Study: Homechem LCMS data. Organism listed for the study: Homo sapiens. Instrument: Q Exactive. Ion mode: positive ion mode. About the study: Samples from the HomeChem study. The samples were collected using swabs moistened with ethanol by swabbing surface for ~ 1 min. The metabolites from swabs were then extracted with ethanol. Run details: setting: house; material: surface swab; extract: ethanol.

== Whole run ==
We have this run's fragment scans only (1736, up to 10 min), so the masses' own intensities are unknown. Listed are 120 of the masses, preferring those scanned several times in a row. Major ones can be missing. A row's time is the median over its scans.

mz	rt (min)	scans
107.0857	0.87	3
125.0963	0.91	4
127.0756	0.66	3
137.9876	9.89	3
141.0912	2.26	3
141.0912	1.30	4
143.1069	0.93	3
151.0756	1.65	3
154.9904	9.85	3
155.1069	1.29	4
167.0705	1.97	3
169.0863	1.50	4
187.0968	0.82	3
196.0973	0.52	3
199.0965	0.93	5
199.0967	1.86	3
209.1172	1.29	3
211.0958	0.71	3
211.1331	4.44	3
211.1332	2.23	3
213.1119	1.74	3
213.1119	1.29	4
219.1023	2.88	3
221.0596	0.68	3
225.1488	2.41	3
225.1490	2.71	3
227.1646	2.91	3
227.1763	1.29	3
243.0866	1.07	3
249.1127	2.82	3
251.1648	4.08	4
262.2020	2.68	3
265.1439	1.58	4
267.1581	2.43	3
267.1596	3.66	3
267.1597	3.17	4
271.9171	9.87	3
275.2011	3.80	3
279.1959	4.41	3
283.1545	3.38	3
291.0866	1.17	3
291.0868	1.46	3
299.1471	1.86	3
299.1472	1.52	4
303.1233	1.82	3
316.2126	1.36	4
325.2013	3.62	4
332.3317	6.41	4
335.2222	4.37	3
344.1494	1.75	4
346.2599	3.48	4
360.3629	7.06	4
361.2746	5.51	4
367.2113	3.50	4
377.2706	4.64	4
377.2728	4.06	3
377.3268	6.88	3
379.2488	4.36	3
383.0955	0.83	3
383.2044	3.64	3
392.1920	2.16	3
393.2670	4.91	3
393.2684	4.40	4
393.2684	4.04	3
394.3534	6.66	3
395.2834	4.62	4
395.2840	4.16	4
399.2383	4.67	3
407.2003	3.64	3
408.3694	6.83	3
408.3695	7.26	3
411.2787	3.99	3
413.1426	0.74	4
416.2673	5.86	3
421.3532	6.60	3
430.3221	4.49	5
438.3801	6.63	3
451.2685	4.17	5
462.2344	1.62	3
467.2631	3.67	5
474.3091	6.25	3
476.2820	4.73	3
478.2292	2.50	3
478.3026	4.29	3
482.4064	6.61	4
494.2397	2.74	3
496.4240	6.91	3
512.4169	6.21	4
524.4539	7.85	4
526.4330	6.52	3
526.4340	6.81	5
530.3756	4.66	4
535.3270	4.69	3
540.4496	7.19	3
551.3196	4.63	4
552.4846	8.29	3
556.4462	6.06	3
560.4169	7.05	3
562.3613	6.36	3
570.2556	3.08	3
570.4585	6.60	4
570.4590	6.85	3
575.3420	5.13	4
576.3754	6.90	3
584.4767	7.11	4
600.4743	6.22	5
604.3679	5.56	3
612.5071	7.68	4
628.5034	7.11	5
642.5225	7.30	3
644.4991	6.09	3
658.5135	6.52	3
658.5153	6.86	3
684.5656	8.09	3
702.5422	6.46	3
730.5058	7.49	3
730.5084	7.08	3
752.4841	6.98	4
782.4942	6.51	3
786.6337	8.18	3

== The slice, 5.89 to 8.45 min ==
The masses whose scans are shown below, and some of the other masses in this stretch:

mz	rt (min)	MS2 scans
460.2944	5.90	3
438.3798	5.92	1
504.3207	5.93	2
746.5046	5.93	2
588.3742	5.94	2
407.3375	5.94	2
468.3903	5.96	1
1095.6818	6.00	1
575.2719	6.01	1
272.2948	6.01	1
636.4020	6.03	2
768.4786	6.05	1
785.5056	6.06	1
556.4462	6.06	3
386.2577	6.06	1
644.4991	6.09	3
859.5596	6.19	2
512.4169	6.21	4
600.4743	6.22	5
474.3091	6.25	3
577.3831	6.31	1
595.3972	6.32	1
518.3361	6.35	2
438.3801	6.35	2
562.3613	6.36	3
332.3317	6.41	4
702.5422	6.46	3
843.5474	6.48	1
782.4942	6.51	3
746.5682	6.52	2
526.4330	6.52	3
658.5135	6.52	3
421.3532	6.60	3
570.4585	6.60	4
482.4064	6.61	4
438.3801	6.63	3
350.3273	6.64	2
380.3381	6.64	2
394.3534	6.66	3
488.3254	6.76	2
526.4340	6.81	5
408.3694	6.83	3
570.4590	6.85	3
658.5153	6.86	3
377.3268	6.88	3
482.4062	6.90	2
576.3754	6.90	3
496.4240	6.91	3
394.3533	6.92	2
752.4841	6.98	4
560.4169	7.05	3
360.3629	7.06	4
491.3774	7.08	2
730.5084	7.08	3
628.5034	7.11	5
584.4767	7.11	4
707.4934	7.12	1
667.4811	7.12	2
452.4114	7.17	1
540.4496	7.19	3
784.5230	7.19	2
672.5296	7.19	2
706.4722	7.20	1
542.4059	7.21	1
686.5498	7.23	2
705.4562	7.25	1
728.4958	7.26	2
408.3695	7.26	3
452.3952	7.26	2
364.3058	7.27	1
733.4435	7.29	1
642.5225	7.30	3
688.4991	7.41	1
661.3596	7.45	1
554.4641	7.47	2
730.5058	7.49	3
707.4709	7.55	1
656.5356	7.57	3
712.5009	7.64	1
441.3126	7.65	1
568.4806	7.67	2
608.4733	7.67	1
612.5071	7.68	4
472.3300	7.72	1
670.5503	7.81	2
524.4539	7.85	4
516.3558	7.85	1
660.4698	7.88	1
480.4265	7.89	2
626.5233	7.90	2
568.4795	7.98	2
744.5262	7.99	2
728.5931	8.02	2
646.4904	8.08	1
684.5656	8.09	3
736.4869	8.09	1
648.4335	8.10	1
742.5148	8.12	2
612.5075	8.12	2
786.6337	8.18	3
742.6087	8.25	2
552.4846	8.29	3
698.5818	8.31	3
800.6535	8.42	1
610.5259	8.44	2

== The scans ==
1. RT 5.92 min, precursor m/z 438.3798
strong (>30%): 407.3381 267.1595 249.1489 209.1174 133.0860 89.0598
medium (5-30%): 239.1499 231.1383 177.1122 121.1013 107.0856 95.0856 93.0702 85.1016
Ion formula C23H52NO6+; adduct and structure open. A better scan would help confirm this.

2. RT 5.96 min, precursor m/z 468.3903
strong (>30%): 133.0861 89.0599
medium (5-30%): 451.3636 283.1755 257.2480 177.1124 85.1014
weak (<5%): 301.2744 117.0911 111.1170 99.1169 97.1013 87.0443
C24H54NO7+; most likely C24H50O7 as [M+NH4]+. No structure assigned.
Structure candidates for C24H50O7 [M+NH4]+, most likely first: Hexaethylene glycol monododecyl ether, CCCCCCCCCCCCOCCOCCOCCOCCOCCOCCO: 0.38; CCCCCCCCCCC(C)OCCOCCOCCOCCOCCOCCO (in silico): 0.05; something else: 0.57
Peaks: m/z 85.1014 C6H13+; m/z 257.2480 C16H33O2+; m/z 283.1755 C12H27O7+; m/z 451.3636 C24H51O7+ loss of NH3

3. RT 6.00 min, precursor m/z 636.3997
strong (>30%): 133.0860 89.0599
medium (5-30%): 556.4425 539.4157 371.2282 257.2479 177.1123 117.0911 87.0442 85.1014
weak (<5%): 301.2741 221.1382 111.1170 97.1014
[M+NH4]+ of C28H58O12S; probably CCCCCCCCCCCCOCCOCCOCCOCCOCCOCCOCCOCCOS(=O)(=O)O or a near isomer.
Peaks: m/z 85.1014 C6H13+; m/z 87.0442 C4H7O2+; m/z 89.0599 C4H9O2+; m/z 117.0911 C6H13O2+; m/z 133.0860 C6H13O3+; m/z 177.1123 C8H17O4+; m/z 257.2479 C16H33O2+; m/z 301.2741 C18H37O3+; m/z 371.2282 C16H35O9+; m/z 539.4157 C28H59O9+ loss of H3NO3S

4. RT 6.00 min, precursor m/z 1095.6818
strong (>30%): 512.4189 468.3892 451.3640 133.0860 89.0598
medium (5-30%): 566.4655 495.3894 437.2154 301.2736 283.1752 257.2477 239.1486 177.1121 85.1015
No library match. No confident formula. Fragments with one fitting formula: 89.0598 C4H9O2+, 85.1015 C6H13+.

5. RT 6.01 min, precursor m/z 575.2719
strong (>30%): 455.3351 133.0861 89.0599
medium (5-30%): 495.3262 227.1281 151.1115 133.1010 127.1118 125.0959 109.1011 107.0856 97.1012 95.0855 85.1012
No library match. Tentative formulas, best first: C28H47O8S2+, score 0.52. Under C28H47O8S2+: assigned ions: 455.3351 C26H47O6+, 227.1281 C12H19O4+, 151.1115 C10H15O+, 133.1010 C10H13+, 127.1118 C8H15O+, 109.1011 C8H13+, 107.0856 C8H11+, 97.1012 C7H13+, 95.0855 C7H11+, 85.1012 C6H13+.

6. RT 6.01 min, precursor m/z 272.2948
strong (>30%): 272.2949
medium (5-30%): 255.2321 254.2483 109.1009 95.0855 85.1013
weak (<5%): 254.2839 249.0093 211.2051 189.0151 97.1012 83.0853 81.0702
Best ion formula, uncertain: C17H38NO+.
Peaks: m/z 81.0702 C6H9+; m/z 83.0853 C6H11+; m/z 85.1013 C6H13+; m/z 95.0855 C7H11+; m/z 97.1012 C7H13+; m/z 109.1009 C8H13+; m/z 254.2839 C17H36N+ loss of H2O; m/z 272.2949 C17H38NO+ precursor

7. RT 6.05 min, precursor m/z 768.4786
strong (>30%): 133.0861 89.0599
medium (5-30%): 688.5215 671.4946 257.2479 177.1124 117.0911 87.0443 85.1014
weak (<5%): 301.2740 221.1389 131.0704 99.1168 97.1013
C34H74NO15S+; most likely C34H70O15S as [M+NH4]+. No structure assigned.
Structure candidates for C34H70O15S [M+NH4]+, most likely first: CCCCCCCCCCCCOCCOCCOCCOCCOCCOCCOCCOCCOCCOCCOCCOS(=O)(=O)O: 0.47; something else: 0.53
Peaks: m/z 85.1014 C6H13+; m/z 87.0443 C4H7O2+; m/z 89.0599 C4H9O2+; m/z 117.0911 C6H13O2+; m/z 133.0861 C6H13O3+; m/z 177.1124 C8H17O4+; m/z 257.2479 C16H33O2+; m/z 301.2740 C18H37O3+; m/z 671.4946 C34H71O12+ loss of H3NO3S

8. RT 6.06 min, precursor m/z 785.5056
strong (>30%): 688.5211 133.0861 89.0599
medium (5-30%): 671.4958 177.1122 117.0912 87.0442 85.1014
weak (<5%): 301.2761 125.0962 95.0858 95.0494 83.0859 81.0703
Best ion formula, uncertain: C34H77N2O15S+. Another ion of the same compound would help confirm this.
Peaks: m/z 81.0703 C6H9+; m/z 85.1014 C6H13+; m/z 87.0442 C4H7O2+; m/z 89.0599 C4H9O2+; m/z 117.0912 C6H13O2+; m/z 133.0861 C6H13O3+; m/z 177.1122 C8H17O4+

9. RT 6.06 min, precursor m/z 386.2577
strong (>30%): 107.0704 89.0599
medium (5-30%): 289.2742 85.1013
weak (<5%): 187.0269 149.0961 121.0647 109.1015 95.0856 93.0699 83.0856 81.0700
[M+NH4]+ of C17H36O6S; probably 2-(2-tridecoxyethoxy)ethyl hydrogen sulfate, CCCCCCCCCCCCCOCCOCCOS(=O)(=O)O or a near isomer. Likely class: Organic sulfuric acids and derivatives.
Peaks: m/z 85.1013 C6H13+; m/z 89.0599 C4H9O2+; m/z 107.0704 C4H11O3+; m/z 149.0961 C10H13O+; m/z 289.2742 C17H37O3+ loss of H3NO3S

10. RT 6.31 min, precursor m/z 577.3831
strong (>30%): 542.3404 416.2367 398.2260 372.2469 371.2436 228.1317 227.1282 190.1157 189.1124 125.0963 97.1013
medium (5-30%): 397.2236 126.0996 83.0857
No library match. No confident formula. Fragments with one fitting formula: 97.1013 C7H13+, 83.0857 C6H11+.

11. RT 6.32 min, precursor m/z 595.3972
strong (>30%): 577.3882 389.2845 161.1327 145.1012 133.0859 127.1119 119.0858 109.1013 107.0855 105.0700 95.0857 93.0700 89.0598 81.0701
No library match. Tentative formulas, best first: C32H55N2O8+, score 0.44. Losses from the precursor: H2O to 577.3882. Fragments with one fitting formula: 161.1327 C12H17+, 145.1012 C11H13+, 127.1119 C8H15O+, 119.0858 C9H11+, 109.1013 C8H13+, 107.0855 C8H11+, 105.0700 C8H9+, 95.0857 C7H11+, 93.0700 C7H9+, 89.0598 C4H9O2+, 81.0701 C6H9+.

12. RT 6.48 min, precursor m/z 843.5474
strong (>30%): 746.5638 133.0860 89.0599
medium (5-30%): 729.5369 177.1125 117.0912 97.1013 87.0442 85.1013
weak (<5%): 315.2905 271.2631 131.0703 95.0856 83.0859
Best ion formula, uncertain: C37H83N2O16S+. Another ion of the same compound would help confirm this.
Peaks: m/z 85.1013 C6H13+; m/z 87.0442 C4H7O2+; m/z 89.0599 C4H9O2+; m/z 97.1013 C7H13+; m/z 117.0912 C6H13O2+; m/z 133.0860 C6H13O3+; m/z 177.1125 C8H17O4+; m/z 271.2631 C17H35O2+

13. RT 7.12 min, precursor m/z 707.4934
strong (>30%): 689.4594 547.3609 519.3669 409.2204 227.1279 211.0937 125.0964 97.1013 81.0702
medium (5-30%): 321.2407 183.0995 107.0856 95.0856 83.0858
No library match. No confident formula. Fragments with one fitting formula: 107.0856 C8H11+, 97.1013 C7H13+, 95.0856 C7H11+, 83.0858 C6H11+, 81.0702 C6H9+.

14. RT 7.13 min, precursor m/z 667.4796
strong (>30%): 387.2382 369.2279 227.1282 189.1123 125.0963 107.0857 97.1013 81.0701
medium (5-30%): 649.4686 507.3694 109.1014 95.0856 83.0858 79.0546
Best ion formula, uncertain: C38H67O9+.
Peaks: m/z 79.0546 C6H7+; m/z 81.0701 C6H9+; m/z 83.0858 C6H11+; m/z 95.0856 C7H11+; m/z 97.1013 C7H13+; m/z 107.0857 C8H11+; m/z 109.1014 C8H13+; m/z 189.1123 C9H17O4+; m/z 227.1282 C12H19O4+; m/z 369.2279 C20H33O6+; m/z 387.2382 C20H35O7+; m/z 507.3694 C30H51O6+; m/z 649.4686 C38H65O8+ loss of H2O

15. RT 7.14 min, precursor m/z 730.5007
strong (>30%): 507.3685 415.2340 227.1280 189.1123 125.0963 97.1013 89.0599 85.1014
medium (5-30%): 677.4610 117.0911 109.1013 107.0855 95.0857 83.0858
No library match. Tentative formulas, best first: C39H73NO9P+, score 0.30. Fragments with one fitting formula: 117.0911 C6H13O2+, 109.1013 C8H13+, 107.0855 C8H11+, 97.1013 C7H13+, 95.0857 C7H11+, 89.0599 C4H9O2+, 85.1014 C6H13+, 83.0858 C6H11+.

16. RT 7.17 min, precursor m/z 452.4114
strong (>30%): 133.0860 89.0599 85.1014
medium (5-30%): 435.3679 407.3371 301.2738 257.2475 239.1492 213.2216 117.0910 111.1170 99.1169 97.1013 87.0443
Best ion formula, uncertain: C28H54NO3+.
Peaks: m/z 85.1014 C6H13+; m/z 87.0443 C4H7O2+; m/z 97.1013 C7H13+; m/z 99.1169 C7H15+; m/z 111.1170 C8H15+; m/z 117.0910 C6H13O2+; m/z 213.2216 C14H29O+; m/z 257.2475 C16H33O2+; m/z 301.2738 C18H37O3+

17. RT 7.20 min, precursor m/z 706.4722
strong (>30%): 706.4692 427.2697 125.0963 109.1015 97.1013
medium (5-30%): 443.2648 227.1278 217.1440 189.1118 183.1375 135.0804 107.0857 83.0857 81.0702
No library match. Tentative formulas, best first: C36H68NO12+, score 0.19. Fragments with one fitting formula: 109.1015 C8H13+, 107.0857 C8H11+, 97.1013 C7H13+, 83.0857 C6H11+, 81.0702 C6H9+.

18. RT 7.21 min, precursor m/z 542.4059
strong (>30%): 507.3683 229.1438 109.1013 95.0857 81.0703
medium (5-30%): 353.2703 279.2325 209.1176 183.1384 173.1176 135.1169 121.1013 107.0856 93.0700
Best ion formula, uncertain: C30H56NO7+. Another ion of the same compound would help confirm this.
Peaks: m/z 81.0703 C6H9+; m/z 93.0700 C7H9+; m/z 95.0857 C7H11+; m/z 107.0856 C8H11+; m/z 109.1013 C8H13+; m/z 135.1169 C10H15+; m/z 173.1176 C9H17O3+; m/z 183.1384 C11H19O2+; m/z 209.1176 C12H17O3+; m/z 229.1438 C12H21O4+; m/z 279.2325 C18H31O2+; m/z 353.2703 C21H37O4+; m/z 507.3683 C30H51O6+ loss of H2O + NH3

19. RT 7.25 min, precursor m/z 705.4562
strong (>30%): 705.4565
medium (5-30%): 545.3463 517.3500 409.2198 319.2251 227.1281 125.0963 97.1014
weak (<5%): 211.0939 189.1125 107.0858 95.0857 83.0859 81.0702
Best ion formula, uncertain: C38H66NaO10+.
Peaks: m/z 81.0702 C6H9+; m/z 83.0859 C6H11+; m/z 95.0857 C7H11+; m/z 97.1014 C7H13+; m/z 107.0858 C8H11+; m/z 189.1125 C9H17O4+; m/z 211.0939 C9H16NaO4+; m/z 227.1281 C12H19O4+; m/z 319.2251 C18H32NaO3+; m/z 409.2198 C20H34NaO7+; m/z 517.3500 C29H50NaO6+; m/z 545.3463 C30H50NaO7+; m/z 705.4565 C38H66NaO10+ precursor

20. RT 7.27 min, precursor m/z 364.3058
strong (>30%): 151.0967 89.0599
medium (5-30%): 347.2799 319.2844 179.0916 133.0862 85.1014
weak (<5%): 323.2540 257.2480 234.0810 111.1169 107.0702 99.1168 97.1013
Tentatively 2-[2-(2-dodecoxyethoxy)ethoxy]ethyl formate, CCCCCCCCCCCCOCCOCCOCCOC=O or a related isomer (C19H38O5, [M+NH4]+).
Peaks: m/z 85.1014 C6H13+; m/z 107.0702 C4H11O3+; m/z 151.0967 C6H15O4+; m/z 179.0916 C7H15O5+; m/z 319.2844 C18H39O4+ loss of CH3NO; m/z 347.2799 C19H39O5+ loss of NH3

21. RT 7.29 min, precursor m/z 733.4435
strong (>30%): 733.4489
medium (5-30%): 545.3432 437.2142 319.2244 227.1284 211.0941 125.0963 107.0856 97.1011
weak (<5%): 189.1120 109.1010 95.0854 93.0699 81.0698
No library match. No confident formula. Fragments with one fitting formula: 109.1010 C8H13+, 107.0856 C8H11+, 97.1011 C7H13+, 95.0854 C7H11+, 93.0699 C7H9+, 81.0698 C6H9+.

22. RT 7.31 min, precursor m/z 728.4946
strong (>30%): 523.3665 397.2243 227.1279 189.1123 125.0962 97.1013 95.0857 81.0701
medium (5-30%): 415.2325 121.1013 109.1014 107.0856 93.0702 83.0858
Best ion formula, uncertain: C39H70NO11+.
Peaks: m/z 81.0701 C6H9+; m/z 83.0858 C6H11+; m/z 93.0702 C7H9+; m/z 95.0857 C7H11+; m/z 97.1013 C7H13+; m/z 107.0856 C8H11+; m/z 109.1014 C8H13+; m/z 189.1123 C9H17O4+; m/z 227.1279 C12H19O4+; m/z 397.2243 C21H33O7+; m/z 415.2325 C21H35O8+; m/z 523.3665 C30H51O7+

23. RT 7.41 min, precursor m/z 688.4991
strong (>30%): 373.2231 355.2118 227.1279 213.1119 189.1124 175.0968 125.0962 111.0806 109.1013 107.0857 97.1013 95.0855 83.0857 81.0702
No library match. Tentative formulas, best first: C37H70NO10+, score 0.65. The first would be C37H66O10 as [M+NH4]+. Under C37H70NO10+: fragments: 373.2231 C19H33O7+, 355.2118 C19H31O6+, 227.1279 C12H19O4+, 213.1119 C11H17O4+, 189.1124 C9H17O4+, 175.0968 C8H15O4+, 111.0806 C7H11O+, 109.1013 C8H13+, 107.0857 C8H11+, 97.1013 C7H13+, 95.0855 C7H11+, 83.0857 C6H11+, 81.0702 C6H9+.

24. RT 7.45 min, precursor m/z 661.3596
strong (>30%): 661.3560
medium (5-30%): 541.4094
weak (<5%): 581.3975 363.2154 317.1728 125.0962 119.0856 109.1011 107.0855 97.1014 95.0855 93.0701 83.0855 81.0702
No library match. No confident formula. Fragments with one fitting formula: 119.0856 C9H11+, 109.1011 C8H13+, 107.0855 C8H11+, 97.1014 C7H13+, 95.0855 C7H11+, 93.0701 C7H9+, 83.0855 C6H11+, 81.0702 C6H9+.

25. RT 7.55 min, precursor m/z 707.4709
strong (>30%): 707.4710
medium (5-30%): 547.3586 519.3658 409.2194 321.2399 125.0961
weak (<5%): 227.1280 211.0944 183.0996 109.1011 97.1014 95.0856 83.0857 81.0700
Best ion formula, uncertain: C35H72KO11+. Another ion of the same compound would help confirm this.

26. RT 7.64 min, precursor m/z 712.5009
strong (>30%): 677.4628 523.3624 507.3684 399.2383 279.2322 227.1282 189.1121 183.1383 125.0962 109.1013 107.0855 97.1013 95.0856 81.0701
Best ion formula, uncertain: C39H70NO10+.
Peaks: m/z 81.0701 C6H9+; m/z 95.0856 C7H11+; m/z 97.1013 C7H13+; m/z 107.0855 C8H11+; m/z 109.1013 C8H13+; m/z 183.1383 C11H19O2+; m/z 189.1121 C9H17O4+; m/z 227.1282 C12H19O4+; m/z 279.2322 C18H31O2+; m/z 399.2383 C21H35O7+; m/z 507.3684 C30H51O6+; m/z 523.3624 C30H51O7+; m/z 677.4628 C39H65O9+ loss of H2O + NH3

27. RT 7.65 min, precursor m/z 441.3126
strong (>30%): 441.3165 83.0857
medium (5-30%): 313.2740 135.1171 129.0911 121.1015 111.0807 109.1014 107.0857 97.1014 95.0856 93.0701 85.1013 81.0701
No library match. Tentative formulas, best first: C25H46O4P+, score 0.47; C27H41N2O3+, score 0.43. Fragments with one fitting formula: 135.1171 C10H15+, 129.0911 C7H13O2+, 111.0807 C7H11O+, 109.1014 C8H13+, 107.0857 C8H11+, 97.1014 C7H13+, 95.0856 C7H11+, 93.0701 C7H9+, 85.1013 C6H13+, 83.0857 C6H11+, 81.0701 C6H9+.

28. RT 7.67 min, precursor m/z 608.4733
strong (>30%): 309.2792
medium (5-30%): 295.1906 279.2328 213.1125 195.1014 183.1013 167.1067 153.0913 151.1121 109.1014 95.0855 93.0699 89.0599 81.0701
C32H66NO9+; most likely C32H62O9 as [M+NH4]+. No structure assigned. Likely class: Fatty Acyls. A better scan would help confirm this.
Structure candidates for C32H62O9 [M+NH4]+, most likely first: CCCCCCCCC=CCCCCCCCC(=O)OCCOCCOCCOCCOCCOCCOCCO (in silico): 0.17; something else: 0.83
Peaks: m/z 81.0701 C6H9+; m/z 93.0699 C7H9+; m/z 95.0855 C7H11+; m/z 109.1014 C8H13+; m/z 151.1121 C10H15O+; m/z 153.0913 C9H13O2+; m/z 167.1067 C10H15O2+; m/z 183.1013 C10H15O3+; m/z 195.1014 C11H15O3+; m/z 213.1125 C11H17O4+; m/z 279.2328 C18H31O2+; m/z 295.1906 C17H27O4+; m/z 309.2792 C20H37O2+

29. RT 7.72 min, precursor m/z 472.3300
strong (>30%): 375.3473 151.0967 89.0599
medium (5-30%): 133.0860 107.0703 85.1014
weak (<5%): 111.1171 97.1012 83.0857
Tentatively 2-[2-(2-hexadecoxyethoxy)ethoxy]ethyl hydrogen sulfate, CCCCCCCCCCCCCCCCOCCOCCOCCOS(=O)(=O)O or a related isomer (C22H46O7S, [M+NH4]+). Likely class: Organic sulfuric acids and derivatives.
Peaks: m/z 85.1014 C6H13+; m/z 89.0599 C4H9O2+; m/z 107.0703 C4H11O3+; m/z 133.0860 C6H13O3+; m/z 151.0967 C6H15O4+; m/z 375.3473 C22H47O4+ loss of H3NO3S

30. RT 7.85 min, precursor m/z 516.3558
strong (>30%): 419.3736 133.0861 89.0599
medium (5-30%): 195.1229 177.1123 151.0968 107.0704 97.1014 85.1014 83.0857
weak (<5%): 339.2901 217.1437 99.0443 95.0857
Tentatively CCCCCCCCCCCCCCCCOCCOCCOCCOCCOS(=O)(=O)O or a related isomer (C24H50O8S, [M+NH4]+).
Peaks: m/z 83.0857 C6H11+; m/z 85.1014 C6H13+; m/z 89.0599 C4H9O2+; m/z 95.0857 C7H11+; m/z 97.1014 C7H13+; m/z 107.0704 C4H11O3+; m/z 133.0861 C6H13O3+; m/z 151.0968 C6H15O4+; m/z 177.1123 C8H17O4+; m/z 195.1229 C8H19O5+; m/z 339.2901 C21H39O3+; m/z 419.3736 C24H51O5+ loss of H3NO3S

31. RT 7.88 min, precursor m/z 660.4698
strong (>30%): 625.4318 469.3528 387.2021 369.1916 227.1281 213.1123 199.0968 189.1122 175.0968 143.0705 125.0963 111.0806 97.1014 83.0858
Best ion formula, uncertain: C35H66NO10+.
Peaks: m/z 83.0858 C6H11+; m/z 97.1014 C7H13+; m/z 111.0806 C7H11O+; m/z 143.0705 C7H11O3+; m/z 175.0968 C8H15O4+; m/z 189.1122 C9H17O4+; m/z 199.0968 C10H15O4+; m/z 213.1123 C11H17O4+; m/z 227.1281 C12H19O4+; m/z 387.2021 C19H31O8+; m/z 469.3528 C27H49O6+; m/z 625.4318 C35H61O9+ loss of H2O + NH3

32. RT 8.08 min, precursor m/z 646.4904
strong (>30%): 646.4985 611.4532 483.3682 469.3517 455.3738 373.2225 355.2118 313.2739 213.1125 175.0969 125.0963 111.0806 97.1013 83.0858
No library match. Tentative formulas, best first: C35H68NO9+, score 0.76. Under C35H68NO9+: peaks explained: 611.4532 C35H63O8+, 483.3682 C28H51O6+, 469.3517 C27H49O6+, 455.3738 C27H51O5+, 373.2225 C19H33O7+, 355.2118 C19H31O6+, 313.2739 C19H37O3+, 213.1125 C11H17O4+, 175.0969 C8H15O4+, 111.0806 C7H11O+, 97.1013 C7H13+, 83.0858 C6H11+. Losses from the precursor: H2O + NH3 to 611.4532.

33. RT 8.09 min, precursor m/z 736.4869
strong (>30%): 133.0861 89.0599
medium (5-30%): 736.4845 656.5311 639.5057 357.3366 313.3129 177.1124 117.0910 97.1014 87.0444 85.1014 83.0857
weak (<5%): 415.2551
Tentatively CCCCCCCCCCCCCCCCOCCOCCOCCOCCOCCOCCOCCOCCOCCOS(=O)(=O)O or a related isomer (C34H70O13S, [M+NH4]+).
Peaks: m/z 83.0857 C6H11+; m/z 85.1014 C6H13+; m/z 87.0444 C4H7O2+; m/z 89.0599 C4H9O2+; m/z 97.1014 C7H13+; m/z 117.0910 C6H13O2+; m/z 133.0861 C6H13O3+; m/z 177.1124 C8H17O4+; m/z 357.3366 C22H45O3+; m/z 639.5057 C34H71O10+ loss of H3NO3S; m/z 736.4845 C34H74NO13S+ precursor

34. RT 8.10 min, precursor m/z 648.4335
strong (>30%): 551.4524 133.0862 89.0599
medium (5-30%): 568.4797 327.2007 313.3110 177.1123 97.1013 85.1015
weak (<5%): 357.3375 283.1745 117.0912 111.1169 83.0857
C30H66NO11S+; most likely C30H62O11S as [M+NH4]+. No structure assigned.
Structure candidates for C30H62O11S [M+NH4]+, most likely first: CCCCCCCCCCCCCCCCOCCOCCOCCOCCOCCOCCOCCOS(=O)(=O)O: 0.50; something else: 0.50
Peaks: m/z 83.0857 C6H11+; m/z 85.1015 C6H13+; m/z 89.0599 C4H9O2+; m/z 97.1013 C7H13+; m/z 111.1169 C8H15+; m/z 117.0912 C6H13O2+; m/z 133.0862 C6H13O3+; m/z 177.1123 C8H17O4+; m/z 313.3110 C20H41O2+; m/z 551.4524 C30H63O8+ loss of H3NO3S

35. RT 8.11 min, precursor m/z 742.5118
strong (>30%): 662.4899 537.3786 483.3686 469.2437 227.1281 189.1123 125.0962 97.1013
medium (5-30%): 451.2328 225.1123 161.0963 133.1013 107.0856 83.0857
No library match. No confident formula. Fragments with one fitting formula: 133.1013 C10H13+, 107.0856 C8H11+, 97.1013 C7H13+, 83.0857 C6H11+.

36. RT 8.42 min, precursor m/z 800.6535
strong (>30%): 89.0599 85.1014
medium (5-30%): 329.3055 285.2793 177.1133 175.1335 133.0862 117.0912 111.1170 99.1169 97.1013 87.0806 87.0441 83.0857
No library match. No confident formula. Fragments with one fitting formula: 133.0862 C6H13O3+, 117.0912 C6H13O2+, 111.1170 C8H15+, 99.1169 C7H15+, 97.1013 C7H13+, 89.0599 C4H9O2+, 87.0806 C5H11O+, 87.0441 C4H7O2+, 85.1014 C6H13+, 83.0857 C6H11+.

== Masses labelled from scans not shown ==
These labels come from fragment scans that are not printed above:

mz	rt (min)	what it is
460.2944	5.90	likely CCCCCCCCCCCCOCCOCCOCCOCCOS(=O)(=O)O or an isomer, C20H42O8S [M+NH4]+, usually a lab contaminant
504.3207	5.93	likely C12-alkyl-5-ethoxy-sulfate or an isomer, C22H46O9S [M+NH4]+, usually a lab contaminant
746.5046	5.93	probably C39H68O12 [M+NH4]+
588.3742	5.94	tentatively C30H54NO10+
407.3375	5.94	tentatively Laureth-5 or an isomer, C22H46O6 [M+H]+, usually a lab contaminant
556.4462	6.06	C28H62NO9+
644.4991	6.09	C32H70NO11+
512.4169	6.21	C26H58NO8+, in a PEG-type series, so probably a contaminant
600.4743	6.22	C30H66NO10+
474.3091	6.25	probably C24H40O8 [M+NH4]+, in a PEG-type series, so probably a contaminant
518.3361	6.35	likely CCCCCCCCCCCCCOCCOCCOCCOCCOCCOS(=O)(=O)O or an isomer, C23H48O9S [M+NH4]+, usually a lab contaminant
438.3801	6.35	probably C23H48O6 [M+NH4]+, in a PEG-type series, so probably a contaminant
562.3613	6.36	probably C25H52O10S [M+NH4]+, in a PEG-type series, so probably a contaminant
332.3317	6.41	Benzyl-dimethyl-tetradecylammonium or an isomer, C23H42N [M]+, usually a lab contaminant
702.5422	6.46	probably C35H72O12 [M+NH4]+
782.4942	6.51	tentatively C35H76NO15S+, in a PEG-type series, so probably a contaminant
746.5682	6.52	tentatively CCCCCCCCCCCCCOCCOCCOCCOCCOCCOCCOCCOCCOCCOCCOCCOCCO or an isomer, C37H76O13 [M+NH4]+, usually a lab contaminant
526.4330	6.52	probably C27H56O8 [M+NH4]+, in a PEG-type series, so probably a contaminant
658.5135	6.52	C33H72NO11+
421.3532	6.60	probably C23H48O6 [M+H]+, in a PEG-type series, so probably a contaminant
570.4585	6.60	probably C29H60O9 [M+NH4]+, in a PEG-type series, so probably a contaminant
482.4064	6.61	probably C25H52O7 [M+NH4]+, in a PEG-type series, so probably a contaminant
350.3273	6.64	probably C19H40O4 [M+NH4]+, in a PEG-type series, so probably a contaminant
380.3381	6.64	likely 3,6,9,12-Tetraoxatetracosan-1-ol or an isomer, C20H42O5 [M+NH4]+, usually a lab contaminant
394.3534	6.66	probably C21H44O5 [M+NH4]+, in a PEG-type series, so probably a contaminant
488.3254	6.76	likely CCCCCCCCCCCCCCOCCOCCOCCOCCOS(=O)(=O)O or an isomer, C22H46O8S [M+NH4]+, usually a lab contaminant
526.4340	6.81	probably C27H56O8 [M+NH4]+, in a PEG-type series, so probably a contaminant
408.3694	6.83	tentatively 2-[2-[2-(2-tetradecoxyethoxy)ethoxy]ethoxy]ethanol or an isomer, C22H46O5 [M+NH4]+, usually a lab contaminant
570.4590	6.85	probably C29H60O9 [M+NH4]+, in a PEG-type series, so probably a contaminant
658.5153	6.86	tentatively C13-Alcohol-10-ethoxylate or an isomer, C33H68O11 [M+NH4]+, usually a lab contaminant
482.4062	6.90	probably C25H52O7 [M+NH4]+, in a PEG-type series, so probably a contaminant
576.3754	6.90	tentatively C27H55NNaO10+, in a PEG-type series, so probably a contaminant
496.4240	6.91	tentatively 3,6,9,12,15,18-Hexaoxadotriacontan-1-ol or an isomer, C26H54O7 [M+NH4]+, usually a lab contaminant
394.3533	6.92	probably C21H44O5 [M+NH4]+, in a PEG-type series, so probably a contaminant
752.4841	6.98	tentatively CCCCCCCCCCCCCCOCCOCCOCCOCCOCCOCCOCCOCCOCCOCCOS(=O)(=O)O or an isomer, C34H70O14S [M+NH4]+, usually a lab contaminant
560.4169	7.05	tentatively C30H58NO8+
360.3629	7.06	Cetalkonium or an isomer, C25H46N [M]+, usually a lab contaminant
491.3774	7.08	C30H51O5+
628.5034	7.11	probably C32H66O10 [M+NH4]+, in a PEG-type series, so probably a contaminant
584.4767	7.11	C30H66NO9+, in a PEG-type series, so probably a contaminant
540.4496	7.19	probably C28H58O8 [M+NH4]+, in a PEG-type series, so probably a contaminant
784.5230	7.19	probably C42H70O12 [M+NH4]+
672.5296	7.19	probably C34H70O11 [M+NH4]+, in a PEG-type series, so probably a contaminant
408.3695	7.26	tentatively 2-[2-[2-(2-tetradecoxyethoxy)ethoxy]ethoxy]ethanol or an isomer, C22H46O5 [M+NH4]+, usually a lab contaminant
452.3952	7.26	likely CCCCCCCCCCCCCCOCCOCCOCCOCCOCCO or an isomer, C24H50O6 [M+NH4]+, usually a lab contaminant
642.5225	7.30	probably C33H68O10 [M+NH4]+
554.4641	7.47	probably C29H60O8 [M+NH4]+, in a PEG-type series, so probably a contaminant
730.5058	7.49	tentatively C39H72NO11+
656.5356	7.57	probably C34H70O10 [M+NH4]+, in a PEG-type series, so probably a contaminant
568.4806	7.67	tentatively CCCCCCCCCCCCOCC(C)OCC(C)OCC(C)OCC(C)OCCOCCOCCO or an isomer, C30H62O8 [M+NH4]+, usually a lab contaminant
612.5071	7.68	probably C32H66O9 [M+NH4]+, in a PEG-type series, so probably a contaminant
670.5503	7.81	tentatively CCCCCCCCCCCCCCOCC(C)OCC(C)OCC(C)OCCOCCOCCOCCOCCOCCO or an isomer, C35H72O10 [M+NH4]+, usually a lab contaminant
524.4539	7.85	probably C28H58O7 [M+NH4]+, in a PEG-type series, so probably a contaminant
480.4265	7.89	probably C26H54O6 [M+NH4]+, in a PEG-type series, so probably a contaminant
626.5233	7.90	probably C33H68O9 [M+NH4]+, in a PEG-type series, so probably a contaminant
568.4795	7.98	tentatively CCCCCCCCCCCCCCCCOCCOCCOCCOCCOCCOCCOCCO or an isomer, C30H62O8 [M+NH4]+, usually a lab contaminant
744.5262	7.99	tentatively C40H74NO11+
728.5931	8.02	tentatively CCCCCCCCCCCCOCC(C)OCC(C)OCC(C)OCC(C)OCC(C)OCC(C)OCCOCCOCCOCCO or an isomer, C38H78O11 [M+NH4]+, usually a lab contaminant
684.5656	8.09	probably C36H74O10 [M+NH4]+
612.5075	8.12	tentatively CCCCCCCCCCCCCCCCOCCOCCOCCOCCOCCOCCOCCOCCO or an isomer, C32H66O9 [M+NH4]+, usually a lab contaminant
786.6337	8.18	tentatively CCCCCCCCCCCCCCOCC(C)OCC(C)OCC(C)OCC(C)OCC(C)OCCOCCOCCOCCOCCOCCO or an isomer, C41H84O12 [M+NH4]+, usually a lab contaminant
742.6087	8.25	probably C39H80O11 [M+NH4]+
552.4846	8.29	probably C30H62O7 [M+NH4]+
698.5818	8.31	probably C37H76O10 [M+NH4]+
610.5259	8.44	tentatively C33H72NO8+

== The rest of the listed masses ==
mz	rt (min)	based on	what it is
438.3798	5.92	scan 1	probably C23H52NO6+
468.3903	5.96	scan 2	probably C24H50O7 [M+NH4]+, in a PEG-type series, so probably a contaminant
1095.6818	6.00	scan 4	no label
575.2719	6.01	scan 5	no label
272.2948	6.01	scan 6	tentatively C17H38NO+
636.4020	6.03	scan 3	likely CCCCCCCCCCCCOCCOCCOCCOCCOCCOCCOCCOCCOS(=O)(=O)O or an isomer, C28H58O12S [M+NH4]+, usually a lab contaminant
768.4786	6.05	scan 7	probably C34H70O15S [M+NH4]+, in a PEG-type series, so probably a contaminant
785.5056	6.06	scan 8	tentatively C34H77N2O15S+
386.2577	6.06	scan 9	likely 2-(2-tridecoxyethoxy)ethyl hydrogen sulfate or an isomer, C17H36O6S [M+NH4]+, usually a lab contaminant
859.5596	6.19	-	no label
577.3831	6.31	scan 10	no label
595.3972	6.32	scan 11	no label
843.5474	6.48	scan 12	tentatively C37H83N2O16S+
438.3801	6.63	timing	probably [M+NH4]+ of the molecule that gives 421.3532 (C23H48O6), in a PEG-type series, so probably a contaminant
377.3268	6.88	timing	probably [M+H]+ of the molecule that gives 394.3533 (C21H44O5), in a PEG-type series, so probably a contaminant
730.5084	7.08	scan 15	no label
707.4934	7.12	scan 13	no label
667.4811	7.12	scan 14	tentatively C38H67O9+
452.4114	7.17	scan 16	tentatively C28H54NO3+
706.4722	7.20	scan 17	no label
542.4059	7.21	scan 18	tentatively C30H56NO7+
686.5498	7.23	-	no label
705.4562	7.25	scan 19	tentatively C38H66NaO10+
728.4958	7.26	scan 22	tentatively C39H70NO11+
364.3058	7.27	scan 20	tentatively 2-[2-(2-dodecoxyethoxy)ethoxy]ethyl formate or an isomer, C19H38O5 [M+NH4]+, usually a lab contaminant
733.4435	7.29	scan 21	no label
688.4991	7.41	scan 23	no label
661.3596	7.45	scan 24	no label
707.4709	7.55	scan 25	tentatively C35H72KO11+
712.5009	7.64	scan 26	tentatively C39H70NO10+
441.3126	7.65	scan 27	no label
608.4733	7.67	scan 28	probably C32H62O9 [M+NH4]+
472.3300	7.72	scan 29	tentatively 2-[2-(2-hexadecoxyethoxy)ethoxy]ethyl hydrogen sulfate or an isomer, C22H46O7S [M+NH4]+, usually a lab contaminant
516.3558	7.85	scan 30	tentatively CCCCCCCCCCCCCCCCOCCOCCOCCOCCOS(=O)(=O)O or an isomer, C24H50O8S [M+NH4]+, usually a lab contaminant
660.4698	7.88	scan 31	tentatively C35H66NO10+
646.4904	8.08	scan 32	no label
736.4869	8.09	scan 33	tentatively CCCCCCCCCCCCCCCCOCCOCCOCCOCCOCCOCCOCCOCCOCCOS(=O)(=O)O or an isomer, C34H70O13S [M+NH4]+, usually a lab contaminant
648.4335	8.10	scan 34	probably C30H62O11S [M+NH4]+, in a PEG-type series, so probably a contaminant
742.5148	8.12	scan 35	no label
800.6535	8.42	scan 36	no label

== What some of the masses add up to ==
- At 6.60 min, 2 masses probably come from one molecule, C23H48O6, in a PEG-type series, so probably a contaminant: 421.3532 [M+H]+ and 438.3801 [M+NH4]+.
- At 6.92 min, 2 masses probably come from one molecule, C21H44O5, in a PEG-type series, so probably a contaminant: 394.3533 [M+NH4]+ and 377.3268 [M+H]+.